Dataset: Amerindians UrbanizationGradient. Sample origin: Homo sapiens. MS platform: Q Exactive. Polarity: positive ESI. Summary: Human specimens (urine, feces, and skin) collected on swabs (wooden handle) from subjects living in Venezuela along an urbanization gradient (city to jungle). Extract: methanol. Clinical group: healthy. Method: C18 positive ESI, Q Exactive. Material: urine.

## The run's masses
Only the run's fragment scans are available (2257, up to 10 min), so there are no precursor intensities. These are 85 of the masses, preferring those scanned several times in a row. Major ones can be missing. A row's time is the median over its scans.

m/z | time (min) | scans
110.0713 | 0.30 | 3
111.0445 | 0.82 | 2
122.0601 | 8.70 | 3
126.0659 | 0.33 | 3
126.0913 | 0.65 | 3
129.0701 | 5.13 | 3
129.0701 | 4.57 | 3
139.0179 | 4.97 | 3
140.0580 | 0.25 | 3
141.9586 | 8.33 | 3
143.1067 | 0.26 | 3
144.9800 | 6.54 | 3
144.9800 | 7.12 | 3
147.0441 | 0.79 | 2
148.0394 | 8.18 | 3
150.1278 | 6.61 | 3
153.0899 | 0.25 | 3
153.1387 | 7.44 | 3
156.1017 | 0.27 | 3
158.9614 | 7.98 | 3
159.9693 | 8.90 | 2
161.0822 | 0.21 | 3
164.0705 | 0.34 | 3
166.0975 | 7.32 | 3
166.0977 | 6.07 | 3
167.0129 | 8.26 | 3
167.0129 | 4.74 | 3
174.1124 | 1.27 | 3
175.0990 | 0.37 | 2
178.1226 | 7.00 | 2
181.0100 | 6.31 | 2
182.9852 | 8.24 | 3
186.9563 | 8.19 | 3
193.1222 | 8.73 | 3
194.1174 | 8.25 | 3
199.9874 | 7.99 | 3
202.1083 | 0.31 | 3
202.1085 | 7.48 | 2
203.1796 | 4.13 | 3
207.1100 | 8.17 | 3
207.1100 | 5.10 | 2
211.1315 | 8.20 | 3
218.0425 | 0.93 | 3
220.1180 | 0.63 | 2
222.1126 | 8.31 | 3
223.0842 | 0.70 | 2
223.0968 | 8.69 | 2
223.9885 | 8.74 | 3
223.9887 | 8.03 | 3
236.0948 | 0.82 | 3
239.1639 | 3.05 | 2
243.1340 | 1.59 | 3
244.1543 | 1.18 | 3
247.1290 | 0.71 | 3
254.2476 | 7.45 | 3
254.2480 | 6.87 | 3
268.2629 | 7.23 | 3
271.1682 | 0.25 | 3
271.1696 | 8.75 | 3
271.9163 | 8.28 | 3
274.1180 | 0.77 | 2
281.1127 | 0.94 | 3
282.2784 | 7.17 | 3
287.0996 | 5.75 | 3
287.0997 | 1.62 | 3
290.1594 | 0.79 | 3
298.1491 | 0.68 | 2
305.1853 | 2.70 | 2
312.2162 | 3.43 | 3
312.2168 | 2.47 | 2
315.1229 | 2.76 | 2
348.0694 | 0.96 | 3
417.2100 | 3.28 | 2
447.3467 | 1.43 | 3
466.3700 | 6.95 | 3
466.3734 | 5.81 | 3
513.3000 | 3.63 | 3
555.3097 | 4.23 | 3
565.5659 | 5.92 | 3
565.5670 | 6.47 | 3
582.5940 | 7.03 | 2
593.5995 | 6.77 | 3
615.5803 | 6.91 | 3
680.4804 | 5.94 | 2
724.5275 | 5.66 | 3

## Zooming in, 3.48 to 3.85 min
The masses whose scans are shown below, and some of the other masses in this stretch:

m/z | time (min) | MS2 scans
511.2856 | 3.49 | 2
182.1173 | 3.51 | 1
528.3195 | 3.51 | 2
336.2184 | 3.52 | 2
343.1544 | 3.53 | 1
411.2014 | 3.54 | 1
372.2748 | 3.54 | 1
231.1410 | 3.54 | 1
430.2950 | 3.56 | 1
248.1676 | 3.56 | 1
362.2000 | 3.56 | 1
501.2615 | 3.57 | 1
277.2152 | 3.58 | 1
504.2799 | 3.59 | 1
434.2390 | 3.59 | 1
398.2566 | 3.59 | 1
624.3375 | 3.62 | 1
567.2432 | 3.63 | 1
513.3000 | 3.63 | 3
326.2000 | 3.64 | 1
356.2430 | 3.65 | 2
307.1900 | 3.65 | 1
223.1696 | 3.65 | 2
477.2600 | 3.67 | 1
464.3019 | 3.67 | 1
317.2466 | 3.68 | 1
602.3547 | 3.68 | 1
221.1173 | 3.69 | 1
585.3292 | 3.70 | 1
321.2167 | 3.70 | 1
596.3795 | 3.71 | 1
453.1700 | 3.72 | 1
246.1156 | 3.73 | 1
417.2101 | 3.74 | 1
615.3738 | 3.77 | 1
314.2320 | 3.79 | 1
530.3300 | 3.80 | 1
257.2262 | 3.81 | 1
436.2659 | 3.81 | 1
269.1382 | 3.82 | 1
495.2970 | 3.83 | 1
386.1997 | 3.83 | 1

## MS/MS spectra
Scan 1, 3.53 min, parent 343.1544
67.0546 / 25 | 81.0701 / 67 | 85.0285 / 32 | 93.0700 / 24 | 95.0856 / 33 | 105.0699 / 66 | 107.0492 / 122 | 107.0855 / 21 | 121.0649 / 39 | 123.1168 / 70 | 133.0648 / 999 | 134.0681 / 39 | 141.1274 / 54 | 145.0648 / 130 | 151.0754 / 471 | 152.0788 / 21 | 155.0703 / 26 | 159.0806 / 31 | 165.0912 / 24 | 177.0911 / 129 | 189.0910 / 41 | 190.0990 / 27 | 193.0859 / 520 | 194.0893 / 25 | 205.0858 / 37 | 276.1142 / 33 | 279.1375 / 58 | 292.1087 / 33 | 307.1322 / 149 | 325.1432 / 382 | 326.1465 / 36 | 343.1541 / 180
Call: Ion formula C20H23O5+; adduct and structure open. Confidence 1.00. Likely class: Furanoid lignans.
Peak formulas, by exact mass: 81.0701 = C6H9+ | 105.0699 = C8H9+ | 107.0492 = C7H7O+ | 123.1168 = C9H15+ | 133.0648 = C9H9O+ | 141.1274 = C9H17O+ | 145.0648 = C10H9O+ | 151.0754 = C9H11O2+ | 177.0911 = C11H13O2+ | 189.0910 = C12H13O2+ | 193.0859 = C11H13O3+ | 279.1375 = C19H19O2+ | 307.1322 = C20H19O3+ | 325.1432 = C20H21O4+ | 343.1541 = C20H23O5+ precursor

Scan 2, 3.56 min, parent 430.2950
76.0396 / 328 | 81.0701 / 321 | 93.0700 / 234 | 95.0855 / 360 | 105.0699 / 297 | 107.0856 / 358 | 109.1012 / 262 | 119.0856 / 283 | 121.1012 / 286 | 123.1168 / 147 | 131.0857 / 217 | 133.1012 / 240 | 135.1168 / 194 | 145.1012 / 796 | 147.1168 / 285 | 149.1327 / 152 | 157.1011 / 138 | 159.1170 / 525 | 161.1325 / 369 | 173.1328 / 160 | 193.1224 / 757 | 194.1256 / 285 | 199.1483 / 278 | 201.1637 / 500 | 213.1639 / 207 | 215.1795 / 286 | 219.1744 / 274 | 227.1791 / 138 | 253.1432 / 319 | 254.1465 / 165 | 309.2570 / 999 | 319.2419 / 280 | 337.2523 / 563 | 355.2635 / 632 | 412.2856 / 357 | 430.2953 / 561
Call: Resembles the [M+H-2H2O]+ spectrum of Glycoursodeoxycholic acid (CC(CCC(=O)NCC(=O)O)C1CCC2C3C(O)CC4CC(O)CCC4(C)C3CCC12C, m/z 414.3003); the precursor differs by +O. That gives C26H40NO4+. The formula is firmer than the structure.
Peak formulas, by exact mass: 76.0396 = C2H6NO2+ | 81.0701 = C6H9+ | 93.0700 = C7H9+ | 95.0855 = C7H11+ | 105.0699 = C8H9+ | 107.0856 = C8H11+ | 109.1012 = C8H13+ | 119.0856 = C9H11+ | 121.1012 = C9H13+ | 131.0857 = C10H11+ | 133.1012 = C10H13+ | 135.1168 = C10H15+ | 145.1012 = C11H13+ | 147.1168 = C11H15+ | 149.1327 = C11H17+ | 159.1170 = C12H15+ | 161.1325 = C12H17+ | 173.1328 = C13H17+ | 193.1224 = C12H17O2+ | 199.1483 = C15H19+ | 201.1637 = C15H21+ | 213.1639 = C16H21+ | 215.1795 = C16H23+ | 219.1744 = C15H23O+ | 227.1791 = C17H23+ | 337.2523 = C24H33O+ | 355.2635 = C24H35O2+ | 430.2953 = C26H40NO4+ precursor

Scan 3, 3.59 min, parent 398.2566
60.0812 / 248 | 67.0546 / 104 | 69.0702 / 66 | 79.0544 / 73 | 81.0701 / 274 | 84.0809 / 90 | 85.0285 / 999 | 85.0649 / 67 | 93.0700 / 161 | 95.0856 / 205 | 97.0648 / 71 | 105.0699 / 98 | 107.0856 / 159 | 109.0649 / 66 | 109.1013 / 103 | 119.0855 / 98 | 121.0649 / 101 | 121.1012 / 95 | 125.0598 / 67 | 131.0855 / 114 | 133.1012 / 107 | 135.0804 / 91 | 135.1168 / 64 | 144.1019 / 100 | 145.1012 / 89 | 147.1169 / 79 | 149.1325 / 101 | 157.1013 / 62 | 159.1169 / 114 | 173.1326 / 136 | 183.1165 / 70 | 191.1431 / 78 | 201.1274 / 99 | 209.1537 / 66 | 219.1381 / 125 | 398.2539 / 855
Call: A weak lead: CAR 14:3;O2, C21H35NO6, [M+H]+. Confidence 0.51.
Peak formulas, by exact mass: 60.0812 = C3H10N+ | 67.0546 = C5H7+ | 69.0702 = C5H9+ | 79.0544 = C6H7+ | 81.0701 = C6H9+ | 84.0809 = C5H10N+ | 85.0285 = C4H5O2+ | 85.0649 = C5H9O+ | 93.0700 = C7H9+ | 95.0856 = C7H11+ | 97.0648 = C6H9O+ | 105.0699 = C8H9+ | 107.0856 = C8H11+ | 109.0649 = C7H9O+ | 109.1013 = C8H13+ | 119.0855 = C9H11+ | 121.0649 = C8H9O+ | 121.1012 = C9H13+ | 125.0598 = C7H9O2+ | 131.0855 = C10H11+ | 133.1012 = C10H13+ | 135.0804 = C9H11O+ | 135.1168 = C10H15+ | 144.1019 = C7H14NO2+ | 145.1012 = C11H13+ | 147.1169 = C11H15+ | 149.1325 = C11H17+ | 157.1013 = C12H13+ | 159.1169 = C12H15+ | 173.1326 = C13H17+ | 183.1165 = C14H15+ | 191.1431 = C13H19O+ | 201.1274 = C14H17O+ | 209.1537 = C13H21O2+ | 219.1381 = C14H19O2+ | 398.2539 = C21H36NO6+ precursor

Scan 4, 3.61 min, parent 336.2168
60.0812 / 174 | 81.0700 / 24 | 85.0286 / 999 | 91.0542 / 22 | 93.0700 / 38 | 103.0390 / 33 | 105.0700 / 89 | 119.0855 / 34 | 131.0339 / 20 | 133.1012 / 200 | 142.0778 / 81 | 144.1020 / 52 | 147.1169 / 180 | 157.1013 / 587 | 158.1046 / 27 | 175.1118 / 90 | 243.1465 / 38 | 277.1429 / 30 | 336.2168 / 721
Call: A weak lead: CAR 12:4, C19H29NO4, [M+H]+. Confidence 0.61.
Peak formulas, by exact mass: 60.0812 = C3H10N+ | 85.0286 = C4H5O2+ | 105.0700 = C8H9+ | 133.1012 = C10H13+ | 144.1020 = C7H14NO2+ | 147.1169 = C11H15+ | 157.1013 = C12H13+ | 175.1118 = C12H15O+ | 336.2168 = C19H30NO4+ precursor

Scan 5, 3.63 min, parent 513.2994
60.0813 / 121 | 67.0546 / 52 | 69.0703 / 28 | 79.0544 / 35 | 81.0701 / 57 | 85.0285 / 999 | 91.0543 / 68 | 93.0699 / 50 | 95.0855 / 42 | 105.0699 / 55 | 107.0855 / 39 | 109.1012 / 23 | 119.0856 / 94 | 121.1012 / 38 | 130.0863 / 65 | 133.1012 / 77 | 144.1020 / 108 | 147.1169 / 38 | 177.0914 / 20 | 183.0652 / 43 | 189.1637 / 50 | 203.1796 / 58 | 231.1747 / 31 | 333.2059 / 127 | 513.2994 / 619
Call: Tentative formulas, best first: C26H45N2O6S+, score 0.41. Fragments with one fitting formula: 144.1020 C7H14NO2+, 133.1012 C10H13+, 119.0856 C9H11+, 105.0699 C8H9+, 91.0543 C7H7+, 85.0285 C4H5O2+, 81.0701 C6H9+, 67.0546 C5H7+, 60.0813 C3H10N+. Commonly read as 85.0285 (the acylcarnitine marker), though other structures fit.

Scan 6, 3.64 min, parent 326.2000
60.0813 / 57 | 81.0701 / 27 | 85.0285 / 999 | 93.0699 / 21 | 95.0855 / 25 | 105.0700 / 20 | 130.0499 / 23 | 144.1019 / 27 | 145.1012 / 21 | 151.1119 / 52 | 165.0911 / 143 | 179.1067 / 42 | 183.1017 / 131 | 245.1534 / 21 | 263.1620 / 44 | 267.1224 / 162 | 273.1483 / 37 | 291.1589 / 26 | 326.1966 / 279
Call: Fragments with one fitting formula: 151.1119 C10H15O+, 85.0285 C4H5O2+, 60.0813 C3H10N+. Commonly read as 85.0285 (the acylcarnitine marker), though other structures fit.

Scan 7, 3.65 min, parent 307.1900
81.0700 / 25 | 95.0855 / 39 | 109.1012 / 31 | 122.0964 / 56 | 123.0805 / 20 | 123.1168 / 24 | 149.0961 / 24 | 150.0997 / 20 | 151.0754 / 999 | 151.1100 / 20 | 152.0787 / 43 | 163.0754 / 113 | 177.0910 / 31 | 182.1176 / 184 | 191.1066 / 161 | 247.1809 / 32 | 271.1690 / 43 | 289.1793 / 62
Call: Tentatively 5'-Carboxy-gamma-chromanol, Cc1c(O)cc2c(c1C)OC(C)(CCCC(C)C(=O)O)CC2 (C18H26O4, [M+H]+). Confidence 0.68.
Ranked candidates for C18H26O4 [M+H]+: 5'-Carboxy-gamma-chromanol, Cc1c(O)cc2c(c1C)OC(C)(CCCC(C)C(=O)O)CC2: 68% | none of these: 32%
Peak formulas, by exact mass: 151.0754 = C9H11O2+ | 163.0754 = C10H11O2+ | 191.1066 = C12H15O2+ | 271.1690 = C18H23O2+ | 289.1793 = C18H25O3+

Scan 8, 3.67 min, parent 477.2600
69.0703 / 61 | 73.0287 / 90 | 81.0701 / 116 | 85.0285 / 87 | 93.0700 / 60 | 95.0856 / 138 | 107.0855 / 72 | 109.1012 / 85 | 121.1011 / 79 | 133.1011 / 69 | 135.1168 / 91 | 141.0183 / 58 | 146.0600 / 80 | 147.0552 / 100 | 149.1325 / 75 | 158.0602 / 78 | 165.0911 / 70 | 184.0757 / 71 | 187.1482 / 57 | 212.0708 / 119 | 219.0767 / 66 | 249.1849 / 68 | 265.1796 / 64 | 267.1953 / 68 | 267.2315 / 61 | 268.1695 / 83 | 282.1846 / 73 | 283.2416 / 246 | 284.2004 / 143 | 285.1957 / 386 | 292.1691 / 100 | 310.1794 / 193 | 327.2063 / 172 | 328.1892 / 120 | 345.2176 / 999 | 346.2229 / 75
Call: Likely formula C25H36N2O7 ([M+H]+, ion C25H37N2O7+). Confidence 0.82.
Peak formulas, by exact mass: 69.0703 = C5H9+ | 73.0287 = C3H5O2+ | 81.0701 = C6H9+ | 85.0285 = C4H5O2+ | 93.0700 = C7H9+ | 95.0856 = C7H11+ | 107.0855 = C8H11+ | 109.1012 = C8H13+ | 121.1011 = C9H13+ | 133.1011 = C10H13+ | 135.1168 = C10H15+ | 141.0183 = C6H5O4+ | 146.0600 = C9H8NO+ | 147.0552 = C8H7N2O+ | 149.1325 = C11H17+ | 158.0602 = C10H8NO+ | 165.0911 = C10H13O2+ | 184.0757 = C12H10NO+ | 187.1482 = C14H19+ | 212.0708 = C13H10NO2+ | 219.0767 = C11H11N2O3+ | 249.1849 = C16H25O2+ | 265.1796 = C16H25O3+ | 267.1953 = C16H27O3+ | 267.2315 = C17H31O2+ | 268.1695 = C18H22NO+ | 282.1846 = C19H24NO+ | 283.2416 = C21H31+ | 284.2004 = C19H26NO+ | 285.1957 = C18H25N2O+ | 310.1794 = C20H24NO2+ | 327.2063 = C20H27N2O2+ | 328.1892 = C20H26NO3+ | 345.2176 = C20H29N2O3+

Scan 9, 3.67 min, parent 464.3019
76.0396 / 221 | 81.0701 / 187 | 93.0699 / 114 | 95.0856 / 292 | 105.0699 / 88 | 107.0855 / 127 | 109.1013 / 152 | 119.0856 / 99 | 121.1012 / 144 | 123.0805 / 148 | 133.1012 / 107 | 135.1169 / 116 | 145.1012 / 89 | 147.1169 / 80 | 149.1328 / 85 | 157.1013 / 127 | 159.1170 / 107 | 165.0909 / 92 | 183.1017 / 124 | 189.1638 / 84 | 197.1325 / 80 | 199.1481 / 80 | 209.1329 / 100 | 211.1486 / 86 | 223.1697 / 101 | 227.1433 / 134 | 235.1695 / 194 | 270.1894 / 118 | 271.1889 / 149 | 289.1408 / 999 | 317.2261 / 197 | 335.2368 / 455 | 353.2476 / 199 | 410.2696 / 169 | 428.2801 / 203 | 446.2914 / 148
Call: Ion formula C26H42NO6+; adduct and structure open. Confidence 0.99. Likely class: Steroids and steroid derivatives.
Peak formulas, by exact mass: 76.0396 = C2H6NO2+ | 81.0701 = C6H9+ | 93.0699 = C7H9+ | 95.0856 = C7H11+ | 105.0699 = C8H9+ | 107.0855 = C8H11+ | 109.1013 = C8H13+ | 119.0856 = C9H11+ | 121.1012 = C9H13+ | 123.0805 = C8H11O+ | 133.1012 = C10H13+ | 135.1169 = C10H15+ | 145.1012 = C11H13+ | 147.1169 = C11H15+ | 149.1328 = C11H17+ | 157.1013 = C12H13+ | 159.1170 = C12H15+ | 165.0909 = C10H13O2+ | 183.1017 = C10H15O3+ | 189.1638 = C14H21+ | 197.1325 = C15H17+ | 199.1481 = C15H19+ | 209.1329 = C16H17+ | 211.1486 = C16H19+ | 223.1697 = C14H23O2+ | 227.1433 = C16H19O+ | 235.1695 = C15H23O2+ | 317.2261 = C24H29+ | 335.2368 = C24H31O+ | 353.2476 = C24H33O2+ | 410.2696 = C26H36NO3+ | 428.2801 = C26H38NO4+ | 446.2914 = C26H40NO5+

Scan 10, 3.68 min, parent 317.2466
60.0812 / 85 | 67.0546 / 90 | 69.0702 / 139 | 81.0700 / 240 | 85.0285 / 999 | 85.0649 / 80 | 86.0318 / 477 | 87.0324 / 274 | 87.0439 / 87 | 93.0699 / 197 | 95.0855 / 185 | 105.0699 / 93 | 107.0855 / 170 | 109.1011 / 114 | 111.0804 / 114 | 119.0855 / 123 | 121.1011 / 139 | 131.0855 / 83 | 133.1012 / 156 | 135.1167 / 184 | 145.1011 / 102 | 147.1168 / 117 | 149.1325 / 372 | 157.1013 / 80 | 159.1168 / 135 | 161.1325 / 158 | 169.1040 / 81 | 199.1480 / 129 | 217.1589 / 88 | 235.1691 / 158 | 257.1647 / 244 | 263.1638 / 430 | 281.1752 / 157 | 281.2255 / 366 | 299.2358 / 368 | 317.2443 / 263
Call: Tentatively pregnenolone, CC(=O)C1CCC2C3CC=C4CC(O)CCC4(C)C3CCC12C (C21H32O2, [M+H]+). Confidence 0.54.
Ranked candidates for C21H32O2 [M+H]+: pregnenolone, CC(=O)C1CCC2C3CC=C4CC(O)CCC4(C)C3CCC12C: 54% | none of these: 46%
Peak formulas, by exact mass: 67.0546 = C5H7+ | 69.0702 = C5H9+ | 81.0700 = C6H9+ | 85.0285 = C4H5O2+ | 85.0649 = C5H9O+ | 87.0439 = C4H7O2+ | 93.0699 = C7H9+ | 95.0855 = C7H11+ | 105.0699 = C8H9+ | 107.0855 = C8H11+ | 109.1011 = C8H13+ | 111.0804 = C7H11O+ | 119.0855 = C9H11+ | 121.1011 = C9H13+ | 131.0855 = C10H11+ | 133.1012 = C10H13+ | 135.1167 = C10H15+ | 145.1011 = C11H13+ | 147.1168 = C11H15+ | 149.1325 = C11H17+ | 157.1013 = C12H13+ | 159.1168 = C12H15+ | 161.1325 = C12H17+ | 199.1480 = C15H19+ | 217.1589 = C15H21O+ | 235.1691 = C15H23O2+ | 281.2255 = C21H29+ | 299.2358 = C21H31O+ | 317.2443 = C21H33O2+ precursor

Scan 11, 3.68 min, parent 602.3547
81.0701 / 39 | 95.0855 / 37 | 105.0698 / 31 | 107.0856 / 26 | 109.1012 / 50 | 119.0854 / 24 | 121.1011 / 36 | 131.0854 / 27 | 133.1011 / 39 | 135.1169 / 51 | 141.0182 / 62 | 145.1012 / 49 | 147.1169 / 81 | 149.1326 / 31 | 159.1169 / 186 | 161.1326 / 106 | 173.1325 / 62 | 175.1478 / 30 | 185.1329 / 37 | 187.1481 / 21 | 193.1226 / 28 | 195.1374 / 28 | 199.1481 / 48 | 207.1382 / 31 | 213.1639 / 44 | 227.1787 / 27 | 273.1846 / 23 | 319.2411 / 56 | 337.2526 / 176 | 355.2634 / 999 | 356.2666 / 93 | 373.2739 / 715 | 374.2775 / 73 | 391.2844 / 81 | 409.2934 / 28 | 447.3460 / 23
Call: Ion formula C30H52NO11+; adduct and structure open.

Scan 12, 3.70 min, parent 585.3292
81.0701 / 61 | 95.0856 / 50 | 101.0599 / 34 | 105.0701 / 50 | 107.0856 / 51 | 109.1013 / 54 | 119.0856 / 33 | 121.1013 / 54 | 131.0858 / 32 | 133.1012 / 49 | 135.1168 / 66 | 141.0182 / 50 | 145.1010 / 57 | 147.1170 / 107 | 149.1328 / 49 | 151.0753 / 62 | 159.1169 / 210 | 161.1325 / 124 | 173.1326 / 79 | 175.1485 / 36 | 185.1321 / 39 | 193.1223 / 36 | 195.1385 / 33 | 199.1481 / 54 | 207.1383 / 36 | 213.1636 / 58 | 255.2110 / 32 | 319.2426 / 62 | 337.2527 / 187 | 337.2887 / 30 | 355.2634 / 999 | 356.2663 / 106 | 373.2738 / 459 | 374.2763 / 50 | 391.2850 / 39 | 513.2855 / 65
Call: Likely formula C30H48O11 ([M+H]+, ion C30H49O11+). Confidence 0.72. Likely class: Steroids and steroid derivatives.
Ranked candidates for C30H48O11 [M+H]+: hyocholate 6-O-(beta-glucuronate), CC(CCC(=O)O)C1CCC2C3C(O)C(OC4OC(C(=O)O)C(O)C(O)C4O)C4CC(O)CCC4(C)C3CCC12C: 8% | CC(CCC(=O)O)C1CCC2C3C(OC4OC(C(=O)O)C(O)C(O)C4O)C(O)C4CC(O)CCC4(C)C3CCC12C: 6% | none of these: 86%
Peak formulas, by exact mass: 81.0701 = C6H9+ | 95.0856 = C7H11+ | 105.0701 = C8H9+ | 107.0856 = C8H11+ | 109.1013 = C8H13+ | 121.1013 = C9H13+ | 133.1012 = C10H13+ | 135.1168 = C10H15+ | 141.0182 = C6H5O4+ | 145.1010 = C11H13+ | 147.1170 = C11H15+ | 149.1328 = C11H17+ | 151.0753 = C9H11O2+ | 159.1169 = C12H15+ | 161.1325 = C12H17+ | 173.1326 = C13H17+ | 199.1481 = C15H19+ | 213.1636 = C16H21+ | 319.2426 = C24H31+ | 355.2634 = C24H35O2+ | 373.2738 = C24H37O3+ | 513.2855 = C30H41O7+

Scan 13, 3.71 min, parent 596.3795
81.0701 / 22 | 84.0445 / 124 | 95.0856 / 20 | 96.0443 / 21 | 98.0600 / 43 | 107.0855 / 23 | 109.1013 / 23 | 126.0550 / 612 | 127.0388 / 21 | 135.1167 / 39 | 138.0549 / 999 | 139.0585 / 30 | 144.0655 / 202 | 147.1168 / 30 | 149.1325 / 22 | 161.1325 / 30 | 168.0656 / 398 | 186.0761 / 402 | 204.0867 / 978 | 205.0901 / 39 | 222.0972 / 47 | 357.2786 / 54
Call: [M+H]+ of C32H53NO9; a weak lead is CC(=O)NC1C(OC2CC3C4CCC(C(C)CCC(=O)O)C4(C)CCC3C3(C)CCC(O)CC23)OC(CO)C(O)C1O or something close to it. Confidence 0.52. Likely class: Steroids and steroid derivatives.
Ranked candidates for C32H53NO9 [M+H]+: CC(=O)NC1C(OC2CC3C4CCC(C(C)CCC(=O)O)C4(C)CCC3C3(C)CCC(O)CC23)OC(CO)C(O)C1O: 11% | CC(=O)NC1C(OC2CCC3(C)C(C2)CC(O)C2C3CCC3(C)C(C(C)CCC(=O)O)CCC23)OC(CO)C(O)C1O: 8% | CC(=O)NC1C(OC2CC3CC(O)CCC3(C)C3CCC4(C)C(C(C)CCC(=O)O)CCC4C23)OC(CO)C(O)C1O: 5% | CC(=O)NC1C(OC2CCC3(C)C(CCC4C3CC(O)C3(C)C(C(C)CCC(=O)O)CCC43)C2)OC(CO)C(O)C1O: 5% | CC(=O)NC1C(OC2CCC3(C)C(C2)C(O)CC2C4CCC(C(C)CCC(=O)O)C4(C)CCC23)OC(CO)C(O)C1O: 4% | none of these: 67%
Peak formulas, by exact mass: 84.0445 = C4H6NO+ | 98.0600 = C5H8NO+ | 126.0550 = C6H8NO2+ | 138.0549 = C7H8NO2+ | 144.0655 = C6H10NO3+ | 168.0656 = C8H10NO3+ | 186.0761 = C8H12NO4+ | 204.0867 = C8H14NO5+ | 222.0972 = C8H16NO6+ | 357.2786 = C24H37O2+

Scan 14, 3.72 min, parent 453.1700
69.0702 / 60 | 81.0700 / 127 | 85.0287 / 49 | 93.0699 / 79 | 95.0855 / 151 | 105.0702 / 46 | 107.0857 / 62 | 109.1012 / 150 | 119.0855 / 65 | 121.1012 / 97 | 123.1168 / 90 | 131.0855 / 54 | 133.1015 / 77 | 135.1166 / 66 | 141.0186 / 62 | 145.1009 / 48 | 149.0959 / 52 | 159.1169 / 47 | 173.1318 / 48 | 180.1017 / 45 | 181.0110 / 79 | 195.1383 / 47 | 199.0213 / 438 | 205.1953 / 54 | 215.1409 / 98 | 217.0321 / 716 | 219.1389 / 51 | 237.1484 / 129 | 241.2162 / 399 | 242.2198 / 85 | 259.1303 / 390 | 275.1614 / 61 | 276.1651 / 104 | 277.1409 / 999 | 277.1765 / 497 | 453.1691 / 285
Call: Tentative formulas, best first: C21H29N2O7S+, score 0.23. Fragments with one fitting formula: 135.1166 C10H15+, 133.1015 C10H13+, 131.0855 C10H11+, 123.1168 C9H15+, 121.1012 C9H13+, 119.0855 C9H11+, 109.1012 C8H13+, 107.0857 C8H11+, 95.0855 C7H11+, 93.0699 C7H9+, 81.0700 C6H9+, 69.0702 C5H9+.

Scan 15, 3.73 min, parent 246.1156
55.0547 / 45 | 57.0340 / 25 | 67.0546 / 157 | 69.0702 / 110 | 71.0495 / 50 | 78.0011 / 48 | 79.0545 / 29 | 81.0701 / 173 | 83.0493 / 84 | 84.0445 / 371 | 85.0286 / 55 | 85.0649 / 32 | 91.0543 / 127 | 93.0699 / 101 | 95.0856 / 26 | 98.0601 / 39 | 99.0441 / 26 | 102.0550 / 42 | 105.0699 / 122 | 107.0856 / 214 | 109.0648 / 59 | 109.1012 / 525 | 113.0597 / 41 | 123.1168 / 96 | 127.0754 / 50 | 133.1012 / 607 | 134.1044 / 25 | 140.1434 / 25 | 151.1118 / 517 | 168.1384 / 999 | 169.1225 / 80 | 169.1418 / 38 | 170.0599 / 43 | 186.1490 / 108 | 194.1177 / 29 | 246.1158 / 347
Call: Tentative formulas, best first: C11H20NO3S+, score 0.84. If right, neutral C11H19NO3S, [M+H]+. Assuming C11H20NO3S+: assigned ions: 186.1490 C10H20NO2+, 169.1225 C10H17O2+, 168.1384 C10H18NO+, 151.1118 C10H15O+, 133.1012 C10H13+, 127.0754 C7H11O2+, 123.1168 C9H15+, 113.0597 C6H9O2+, 109.1012 C8H13+, 109.0648 C7H9O+, 107.0856 C8H11+, 105.0699 C8H9+, 102.0550 C4H8NO2+, 93.0699 C7H9+, 91.0543 C7H7+, 85.0286 C4H5O2+, 84.0445 C4H6NO+, 83.0493 C5H7O+, 81.0701 C6H9+, 78.0011 CH4NOS+, 71.0495 C4H7O+, 69.0702 C5H9+, 67.0546 C5H7+, 55.0547 C4H7+.

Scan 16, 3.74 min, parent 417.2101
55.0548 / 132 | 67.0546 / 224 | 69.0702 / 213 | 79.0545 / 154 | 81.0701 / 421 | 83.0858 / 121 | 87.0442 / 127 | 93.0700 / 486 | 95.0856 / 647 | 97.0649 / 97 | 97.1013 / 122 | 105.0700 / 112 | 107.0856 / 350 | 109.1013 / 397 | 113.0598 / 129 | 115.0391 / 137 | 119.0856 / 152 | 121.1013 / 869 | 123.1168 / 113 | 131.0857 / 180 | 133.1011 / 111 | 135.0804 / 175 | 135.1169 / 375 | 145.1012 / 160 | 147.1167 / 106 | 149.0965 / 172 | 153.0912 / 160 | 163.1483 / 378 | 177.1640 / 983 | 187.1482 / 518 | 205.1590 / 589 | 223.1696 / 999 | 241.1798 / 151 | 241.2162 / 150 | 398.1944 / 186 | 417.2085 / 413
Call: Tentative composition C20H33O9+. Confidence 0.63.
Peak formulas, by exact mass: 55.0548 = C4H7+ | 67.0546 = C5H7+ | 69.0702 = C5H9+ | 79.0545 = C6H7+ | 81.0701 = C6H9+ | 83.0858 = C6H11+ | 87.0442 = C4H7O2+ | 93.0700 = C7H9+ | 95.0856 = C7H11+ | 97.0649 = C6H9O+ | 97.1013 = C7H13+ | 105.0700 = C8H9+ | 107.0856 = C8H11+ | 109.1013 = C8H13+ | 113.0598 = C6H9O2+ | 115.0391 = C5H7O3+ | 119.0856 = C9H11+ | 121.1013 = C9H13+ | 123.1168 = C9H15+ | 131.0857 = C10H11+ | 133.1011 = C10H13+ | 135.0804 = C9H11O+ | 135.1169 = C10H15+ | 145.1012 = C11H13+ | 147.1167 = C11H15+ | 149.0965 = C10H13O+ | 153.0912 = C9H13O2+ | 163.1483 = C12H19+ | 177.1640 = C13H21+ | 187.1482 = C14H19+ | 205.1590 = C14H21O+ | 223.1696 = C14H23O2+ | 241.1798 = C14H25O3+ | 241.2162 = C15H29O2+ | 398.1944 = C20H30O8+• | 417.2085 = C20H33O9+ precursor

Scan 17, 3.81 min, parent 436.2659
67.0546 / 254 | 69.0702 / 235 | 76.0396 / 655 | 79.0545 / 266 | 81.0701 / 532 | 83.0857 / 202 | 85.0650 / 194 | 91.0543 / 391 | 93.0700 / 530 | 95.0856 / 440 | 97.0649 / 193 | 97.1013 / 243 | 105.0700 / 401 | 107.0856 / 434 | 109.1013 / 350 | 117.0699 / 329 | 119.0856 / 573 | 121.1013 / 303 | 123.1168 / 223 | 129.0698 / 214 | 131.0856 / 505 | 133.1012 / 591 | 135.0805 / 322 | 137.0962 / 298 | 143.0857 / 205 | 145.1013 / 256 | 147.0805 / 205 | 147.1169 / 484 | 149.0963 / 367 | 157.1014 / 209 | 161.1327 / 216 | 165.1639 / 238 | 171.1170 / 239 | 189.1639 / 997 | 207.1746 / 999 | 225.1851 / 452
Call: Tentative formulas, best first: C19H38N3O8+, score 0.08. Fragments with one fitting formula: 171.1170 C13H15+, 165.1639 C12H21+, 161.1327 C12H17+, 157.1014 C12H13+, 149.0963 C10H13O+, 147.1169 C11H15+, 145.1013 C11H13+, 143.0857 C11H11+, 137.0962 C9H13O+, 133.1012 C10H13+, 131.0856 C10H11+, 129.0698 C10H9+, 123.1168 C9H15+, 121.1013 C9H13+, 119.0856 C9H11+, 117.0699 C9H9+, 109.1013 C8H13+, 107.0856 C8H11+, 105.0700 C8H9+, 97.1013 C7H13+, 97.0649 C6H9O+, 95.0856 C7H11+, 93.0700 C7H9+, 91.0543 C7H7+, 85.0650 C5H9O+, 83.0857 C6H11+, 81.0701 C6H9+, 79.0545 C6H7+, 76.0396 C2H6NO2+, 69.0702 C5H9+, 67.0546 C5H7+. Commonly read as 91.0543 (benzyl or tropylium), though other structures fit.

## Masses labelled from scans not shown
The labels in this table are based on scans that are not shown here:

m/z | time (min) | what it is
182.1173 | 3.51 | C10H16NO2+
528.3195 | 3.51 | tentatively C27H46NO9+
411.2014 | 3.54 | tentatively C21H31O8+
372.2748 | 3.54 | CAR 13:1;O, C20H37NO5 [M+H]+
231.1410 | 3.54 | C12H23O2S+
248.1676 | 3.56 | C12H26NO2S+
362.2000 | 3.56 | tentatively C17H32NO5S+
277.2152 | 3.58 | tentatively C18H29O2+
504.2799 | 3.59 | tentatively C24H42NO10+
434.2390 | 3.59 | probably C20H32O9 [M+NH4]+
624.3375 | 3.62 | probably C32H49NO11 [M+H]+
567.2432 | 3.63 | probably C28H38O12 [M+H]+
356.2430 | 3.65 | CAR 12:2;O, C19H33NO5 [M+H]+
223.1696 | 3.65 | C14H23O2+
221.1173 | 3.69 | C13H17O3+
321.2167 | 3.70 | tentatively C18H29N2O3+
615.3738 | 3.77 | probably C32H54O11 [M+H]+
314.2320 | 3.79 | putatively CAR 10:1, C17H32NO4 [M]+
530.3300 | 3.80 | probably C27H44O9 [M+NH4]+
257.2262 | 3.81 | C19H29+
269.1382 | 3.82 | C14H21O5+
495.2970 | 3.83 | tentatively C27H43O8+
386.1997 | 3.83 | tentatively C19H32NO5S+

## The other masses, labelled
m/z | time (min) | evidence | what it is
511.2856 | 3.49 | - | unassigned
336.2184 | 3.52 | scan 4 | tentatively CAR 12:4, C19H29NO4 [M+H]+
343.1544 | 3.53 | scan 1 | C20H23O5+
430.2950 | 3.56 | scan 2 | C26H40NO4+
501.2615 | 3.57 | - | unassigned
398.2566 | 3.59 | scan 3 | tentatively CAR 14:3;O2, C21H35NO6 [M+H]+
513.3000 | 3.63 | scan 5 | unassigned
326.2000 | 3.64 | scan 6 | unassigned
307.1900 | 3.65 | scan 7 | tentatively 5'-Carboxy-gamma-chromanol, C18H26O4 [M+H]+
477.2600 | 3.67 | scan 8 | probably C25H36N2O7 [M+H]+
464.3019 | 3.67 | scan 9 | C26H42NO6+
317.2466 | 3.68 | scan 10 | tentatively pregnenolone, C21H32O2 [M+H]+
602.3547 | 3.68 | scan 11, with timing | probably [M+NH4]+ of the molecule that gives 585.3292 (C30H48O11)
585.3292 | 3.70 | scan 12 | probably C30H48O11 [M+H]+
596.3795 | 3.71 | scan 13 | tentatively CC(=O)NC1C(OC2CC3C4CCC(C(C)CCC(=O)O)C4(C)CCC3C3(C)CCC(O)CC23)OC(CO)C(O)C1O or an isomer, C32H53NO9 [M+H]+
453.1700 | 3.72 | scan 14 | unassigned
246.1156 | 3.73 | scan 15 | unassigned
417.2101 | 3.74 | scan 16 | tentatively C20H33O9+
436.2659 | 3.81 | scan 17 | unassigned

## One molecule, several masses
- At 3.70 min, 2 masses probably come from one molecule, C30H48O11: 585.3292 [M+H]+ and 602.3547 [M+NH4]+.